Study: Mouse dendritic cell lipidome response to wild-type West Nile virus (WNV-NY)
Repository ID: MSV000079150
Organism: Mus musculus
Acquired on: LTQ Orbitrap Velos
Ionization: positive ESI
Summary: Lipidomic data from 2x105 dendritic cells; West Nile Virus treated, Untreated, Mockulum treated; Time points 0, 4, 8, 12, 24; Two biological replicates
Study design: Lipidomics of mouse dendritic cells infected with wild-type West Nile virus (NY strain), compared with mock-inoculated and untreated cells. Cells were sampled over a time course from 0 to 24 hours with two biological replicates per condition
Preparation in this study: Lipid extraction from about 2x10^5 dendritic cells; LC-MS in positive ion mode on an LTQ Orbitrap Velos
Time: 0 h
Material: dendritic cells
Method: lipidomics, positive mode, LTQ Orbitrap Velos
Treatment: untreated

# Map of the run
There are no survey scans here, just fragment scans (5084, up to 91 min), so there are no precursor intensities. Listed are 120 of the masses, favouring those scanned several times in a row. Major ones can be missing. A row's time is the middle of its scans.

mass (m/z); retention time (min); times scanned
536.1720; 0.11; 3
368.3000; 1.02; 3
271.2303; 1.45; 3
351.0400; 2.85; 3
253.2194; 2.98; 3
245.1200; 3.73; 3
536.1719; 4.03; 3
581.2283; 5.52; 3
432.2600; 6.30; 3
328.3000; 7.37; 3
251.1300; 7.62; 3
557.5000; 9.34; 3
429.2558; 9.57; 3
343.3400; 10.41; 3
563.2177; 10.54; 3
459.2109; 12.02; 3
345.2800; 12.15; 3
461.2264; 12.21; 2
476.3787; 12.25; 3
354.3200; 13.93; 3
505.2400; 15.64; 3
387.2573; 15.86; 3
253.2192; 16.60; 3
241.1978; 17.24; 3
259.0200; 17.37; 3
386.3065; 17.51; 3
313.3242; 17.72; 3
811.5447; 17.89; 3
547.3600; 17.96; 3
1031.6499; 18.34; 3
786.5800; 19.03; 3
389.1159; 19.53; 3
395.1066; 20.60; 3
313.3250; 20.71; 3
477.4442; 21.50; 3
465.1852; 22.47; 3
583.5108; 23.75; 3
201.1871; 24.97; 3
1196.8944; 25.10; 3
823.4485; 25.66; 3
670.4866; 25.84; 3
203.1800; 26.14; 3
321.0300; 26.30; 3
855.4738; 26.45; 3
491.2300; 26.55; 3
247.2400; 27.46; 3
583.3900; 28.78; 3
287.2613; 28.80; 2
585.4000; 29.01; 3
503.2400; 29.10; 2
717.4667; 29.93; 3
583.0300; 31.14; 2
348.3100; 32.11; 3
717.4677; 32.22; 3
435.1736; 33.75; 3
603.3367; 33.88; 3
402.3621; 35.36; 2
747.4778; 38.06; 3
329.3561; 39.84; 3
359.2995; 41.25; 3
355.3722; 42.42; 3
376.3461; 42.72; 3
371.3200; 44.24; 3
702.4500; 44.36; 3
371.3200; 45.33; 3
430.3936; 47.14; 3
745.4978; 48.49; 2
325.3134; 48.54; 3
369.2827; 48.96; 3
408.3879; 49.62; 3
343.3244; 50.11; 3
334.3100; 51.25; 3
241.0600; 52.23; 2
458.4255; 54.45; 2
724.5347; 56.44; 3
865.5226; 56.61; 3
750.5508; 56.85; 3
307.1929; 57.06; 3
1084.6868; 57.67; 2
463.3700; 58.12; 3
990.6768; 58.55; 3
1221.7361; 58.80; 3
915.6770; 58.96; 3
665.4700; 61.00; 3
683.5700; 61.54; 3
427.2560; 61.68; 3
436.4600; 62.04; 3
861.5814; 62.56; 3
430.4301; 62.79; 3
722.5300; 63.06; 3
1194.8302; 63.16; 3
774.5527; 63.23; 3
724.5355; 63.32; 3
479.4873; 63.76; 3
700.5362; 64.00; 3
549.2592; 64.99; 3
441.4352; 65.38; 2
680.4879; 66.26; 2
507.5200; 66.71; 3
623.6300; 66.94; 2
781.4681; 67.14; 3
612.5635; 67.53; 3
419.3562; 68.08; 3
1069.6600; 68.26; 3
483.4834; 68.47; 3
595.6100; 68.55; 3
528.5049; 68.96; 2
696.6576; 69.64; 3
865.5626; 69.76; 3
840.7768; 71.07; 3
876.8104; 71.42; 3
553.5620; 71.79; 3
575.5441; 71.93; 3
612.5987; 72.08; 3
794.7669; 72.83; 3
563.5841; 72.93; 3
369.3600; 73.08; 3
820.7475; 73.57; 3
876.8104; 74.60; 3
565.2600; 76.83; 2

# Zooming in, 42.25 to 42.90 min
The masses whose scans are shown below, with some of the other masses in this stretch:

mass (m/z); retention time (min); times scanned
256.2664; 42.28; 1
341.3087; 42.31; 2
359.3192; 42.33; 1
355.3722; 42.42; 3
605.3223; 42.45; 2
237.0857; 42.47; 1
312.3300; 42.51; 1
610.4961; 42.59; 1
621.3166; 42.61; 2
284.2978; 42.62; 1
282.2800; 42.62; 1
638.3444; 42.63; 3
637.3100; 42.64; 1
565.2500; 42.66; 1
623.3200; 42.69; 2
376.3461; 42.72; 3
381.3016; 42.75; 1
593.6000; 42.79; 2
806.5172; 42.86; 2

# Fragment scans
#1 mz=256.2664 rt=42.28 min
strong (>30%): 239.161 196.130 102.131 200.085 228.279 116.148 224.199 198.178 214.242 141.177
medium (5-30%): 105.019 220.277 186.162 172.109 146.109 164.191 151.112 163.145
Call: Tentative composition C16H34NO+. This scan alone may not settle the call. Much of the strong signal is not assigned to this ion.

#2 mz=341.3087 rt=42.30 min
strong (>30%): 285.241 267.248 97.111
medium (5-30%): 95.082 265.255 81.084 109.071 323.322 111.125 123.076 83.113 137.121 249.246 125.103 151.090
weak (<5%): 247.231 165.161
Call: Tentative composition C21H41O3+. This scan alone may not settle the call. Much of the strong signal is not assigned to this ion.

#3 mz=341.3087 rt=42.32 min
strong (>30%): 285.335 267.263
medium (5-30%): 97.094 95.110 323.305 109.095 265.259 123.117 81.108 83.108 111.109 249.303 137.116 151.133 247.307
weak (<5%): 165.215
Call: Tentative composition C21H41O3+. This scan alone may not settle the call. Much of the strong signal is not assigned to this ion.

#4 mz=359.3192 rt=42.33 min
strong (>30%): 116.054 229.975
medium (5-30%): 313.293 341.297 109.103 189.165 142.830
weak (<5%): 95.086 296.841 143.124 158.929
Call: The ion is C21H43O4+. Much of the strong signal is not assigned to this ion.

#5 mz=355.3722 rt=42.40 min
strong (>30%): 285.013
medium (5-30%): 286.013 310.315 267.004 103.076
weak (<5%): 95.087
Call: Likely siloxane background ion.

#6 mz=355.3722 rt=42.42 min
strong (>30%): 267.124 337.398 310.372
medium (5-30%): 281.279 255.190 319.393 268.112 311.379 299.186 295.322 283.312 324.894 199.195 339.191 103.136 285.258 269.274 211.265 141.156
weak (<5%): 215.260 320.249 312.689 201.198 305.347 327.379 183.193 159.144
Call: Likely siloxane background ion. This scan alone may not settle the call.

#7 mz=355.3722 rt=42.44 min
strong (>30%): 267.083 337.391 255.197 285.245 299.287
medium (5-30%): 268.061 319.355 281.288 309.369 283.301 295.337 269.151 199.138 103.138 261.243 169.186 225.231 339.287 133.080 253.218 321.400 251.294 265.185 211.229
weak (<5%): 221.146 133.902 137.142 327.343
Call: Likely siloxane background ion. This scan alone may not settle the call.

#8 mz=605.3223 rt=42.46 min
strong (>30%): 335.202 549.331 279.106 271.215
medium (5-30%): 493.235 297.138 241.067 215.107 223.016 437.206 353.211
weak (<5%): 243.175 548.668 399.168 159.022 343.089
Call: The ion is C33H51O6P2+. This scan alone may not settle the call.

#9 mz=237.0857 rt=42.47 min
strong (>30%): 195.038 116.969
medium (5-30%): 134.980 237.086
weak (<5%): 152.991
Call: Probably not a sample metabolite as such: calcium adduct ion, CaC8H21O3S+.

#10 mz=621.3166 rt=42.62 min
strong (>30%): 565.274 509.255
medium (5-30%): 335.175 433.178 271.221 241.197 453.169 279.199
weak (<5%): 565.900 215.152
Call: The ion is C33H51O7P2+. This scan alone may not settle the call.

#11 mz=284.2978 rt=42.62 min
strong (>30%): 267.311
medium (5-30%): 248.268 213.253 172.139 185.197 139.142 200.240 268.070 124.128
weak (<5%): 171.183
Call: Tentative composition C18H38NO+.

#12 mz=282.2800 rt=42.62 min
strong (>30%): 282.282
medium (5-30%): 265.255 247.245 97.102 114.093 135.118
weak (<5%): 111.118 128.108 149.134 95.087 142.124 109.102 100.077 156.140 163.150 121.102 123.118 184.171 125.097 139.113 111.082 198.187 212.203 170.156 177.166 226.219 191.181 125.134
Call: A weak lead: FA 18:1 amide, C18H35NO, [M+H]+.
Peak assignments: m/z 95.087 C7H11+ loss of C11H25NO; m/z 97.102 C7H13+ loss of C11H23NO; m/z 100.077 C5H10NO+ loss of C13H26; m/z 109.102 C8H13+ loss of C10H23NO; m/z 111.082 C7H11O+ loss of C11H25N; m/z 111.118 C8H15+ loss of C10H21NO; m/z 114.093 C6H12NO+ loss of C12H24; m/z 121.102 C9H13+; m/z 123.118 C9H15+ loss of C9H21NO; m/z 125.097 C8H13O+ loss of C10H23N; m/z 125.134 C9H17+ loss of C9H19NO; m/z 128.108 C7H14NO+ loss of C11H22; m/z 135.118 C10H15+; m/z 139.113 C9H15O+ loss of C9H21N; m/z 142.124 C8H16NO+ loss of C10H20; m/z 149.134 C11H17+; m/z 156.140 C9H18NO+ loss of C9H18; m/z 170.156 C10H20NO+ loss of C8H16; m/z 184.171 C11H22NO+ loss of C7H14; m/z 198.187 C12H24NO+ loss of C6H12; m/z 212.203 C13H26NO+ loss of C5H10; m/z 226.219 C14H28NO+ loss of C4H8; m/z 247.245 C18H31+ loss of H2O + NH3; m/z 265.255 C18H33O+ loss of NH3; m/z 282.282 precursor

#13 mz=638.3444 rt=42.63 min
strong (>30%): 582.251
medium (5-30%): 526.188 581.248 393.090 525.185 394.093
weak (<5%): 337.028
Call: Tentative composition C33H54NO7P2+. Another ion of the same compound would help confirm this. Much of the strong signal is not assigned to this ion.

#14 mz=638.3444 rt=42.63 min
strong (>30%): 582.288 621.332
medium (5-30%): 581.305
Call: Tentative composition C33H54NO7P2+. Another ion of the same compound would help confirm this.

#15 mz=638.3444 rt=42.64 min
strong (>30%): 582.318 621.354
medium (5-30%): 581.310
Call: Tentative composition C33H54NO7P2+. Another ion of the same compound would help confirm this.
Peak assignments: m/z 582.318 C30H50NO6P2+ loss of C3H4O

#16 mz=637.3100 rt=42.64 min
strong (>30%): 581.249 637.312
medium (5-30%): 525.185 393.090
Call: Formula candidates: C29H49O15+, score 0.39. Mass differences fit C4H8 to 581.249.

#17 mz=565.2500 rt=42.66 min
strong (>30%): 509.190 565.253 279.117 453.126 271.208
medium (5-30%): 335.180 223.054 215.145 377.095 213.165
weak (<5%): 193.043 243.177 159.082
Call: Tentative composition C29H43O7P2+.
Peak assignments: m/z 159.082 C11H11O+; m/z 213.165 C16H21+; m/z 215.145 C15H19O+; m/z 243.177 C17H23O+; m/z 271.208 C19H27O+; m/z 377.095 C15H23O7P2+ loss of C14H20; m/z 453.126 C21H27O7P2+ loss of C8H16; m/z 509.190 C25H35O7P2+ loss of C4H8; m/z 565.253 precursor

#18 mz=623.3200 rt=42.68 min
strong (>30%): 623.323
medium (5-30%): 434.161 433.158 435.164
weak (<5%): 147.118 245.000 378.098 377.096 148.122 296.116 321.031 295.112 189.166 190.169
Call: Tentative composition C33H51O7P2+. The selected precursor is its M+2 isotope peak.

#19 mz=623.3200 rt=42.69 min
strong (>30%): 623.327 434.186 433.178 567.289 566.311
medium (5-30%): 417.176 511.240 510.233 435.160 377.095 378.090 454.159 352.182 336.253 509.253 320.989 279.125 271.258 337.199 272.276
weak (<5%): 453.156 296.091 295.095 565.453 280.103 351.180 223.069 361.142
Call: Tentative composition C33H51O7P2+. The selected precursor is its M+2 isotope peak.

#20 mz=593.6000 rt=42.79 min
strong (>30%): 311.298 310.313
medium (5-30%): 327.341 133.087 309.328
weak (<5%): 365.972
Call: Tentatively CCCCCCCCCCCCCCCCCC(=O)NCCNC(=O)CCCCCCCCCCCCCCCCC or a related isomer (C38H76N2O2, [M+H]+).
Peak assignments: m/z 309.328 C20H41N2+; m/z 310.313 C20H40NO+; m/z 311.298 C20H39O2+; m/z 327.341 C20H43N2O+

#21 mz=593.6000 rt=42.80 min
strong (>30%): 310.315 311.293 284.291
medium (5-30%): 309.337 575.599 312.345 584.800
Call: Tentative composition C38H77N2O2+.

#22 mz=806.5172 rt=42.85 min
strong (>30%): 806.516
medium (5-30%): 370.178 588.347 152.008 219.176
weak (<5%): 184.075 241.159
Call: Tentatively CC(C)Cc1cc(Cn2c(=O)n(Cc3cc(CC(C)C)c(O)c(C(C)(C)C)c3)c(=O)n(Cc3cc(CC(C)C)c(O)c(C(C)(C)C)c3)c2=O)cc(C(C)(C)C)c1O or a related isomer (C48H69N3O6, [M+Na]+). Likely class: Benzene and substituted derivatives.
Peak assignments: m/z 152.008 C3H3N3NaO3+; m/z 806.516 precursor

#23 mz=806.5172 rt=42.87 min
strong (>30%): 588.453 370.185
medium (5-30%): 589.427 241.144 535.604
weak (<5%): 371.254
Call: Ion C48H69N3NaO6+, likely [M+Na]+ of C48H69N3O6; structure open. Likely class: Benzene and substituted derivatives. This scan alone may not settle the call.

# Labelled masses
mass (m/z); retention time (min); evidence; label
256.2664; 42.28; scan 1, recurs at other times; tentatively C16H34NO+ (the spectrum may be mixed) (perhaps background, or a peak's tail)
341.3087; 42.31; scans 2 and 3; tentatively C21H41O3+ (the spectrum may be mixed)
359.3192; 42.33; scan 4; probably C21H43O4+ (the spectrum may be mixed)
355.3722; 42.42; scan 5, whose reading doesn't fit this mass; unlabelled
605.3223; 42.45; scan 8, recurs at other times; probably C33H51O6P2+ (perhaps background, or a peak's tail)
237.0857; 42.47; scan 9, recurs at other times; probably a calcium adduct ion (perhaps background, or a peak's tail)
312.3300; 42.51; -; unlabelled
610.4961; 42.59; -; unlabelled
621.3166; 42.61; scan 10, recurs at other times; probably C33H51O7P2+ (perhaps background, or a peak's tail)
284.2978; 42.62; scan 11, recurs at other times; tentatively C18H38NO+ (perhaps background, or a peak's tail)
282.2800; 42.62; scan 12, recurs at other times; tentatively FA 18:1 amide, C18H35NO [M+H]+, usually a lab contaminant (perhaps background, or a peak's tail)
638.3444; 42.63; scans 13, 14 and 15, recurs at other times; tentatively C33H54NO7P2+ (the spectrum may be mixed) (perhaps background, or a peak's tail)
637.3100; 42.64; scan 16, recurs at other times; unlabelled (perhaps background, or a peak's tail)
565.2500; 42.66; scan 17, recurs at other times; tentatively C29H43O7P2+ (perhaps background, or a peak's tail)
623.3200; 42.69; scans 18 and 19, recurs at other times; perhaps an isotope peak of C33H51O7P2+ (perhaps background, or a peak's tail)
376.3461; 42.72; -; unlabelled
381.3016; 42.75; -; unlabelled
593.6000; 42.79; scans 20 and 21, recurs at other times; tentatively CCCCCCCCCCCCCCCCCC(=O)NCCNC(=O)CCCCCCCCCCCCCCCCC or an isomer, C38H76N2O2 [M+H]+, usually a lab contaminant (perhaps background, or a peak's tail)
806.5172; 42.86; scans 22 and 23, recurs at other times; tentatively CC(C)Cc1cc(Cn2c(=O)n(Cc3cc(CC(C)C)c(O)c(C(C)(C)C)c3)c(=O)n(Cc3cc(CC(C)C)c(O)c(C(C)(C)C)c3)c2=O)cc(C(C)(C)C)c1O or an isomer, C48H69N3O6 [M+Na]+, usually a lab contaminant (perhaps background, or a peak's tail)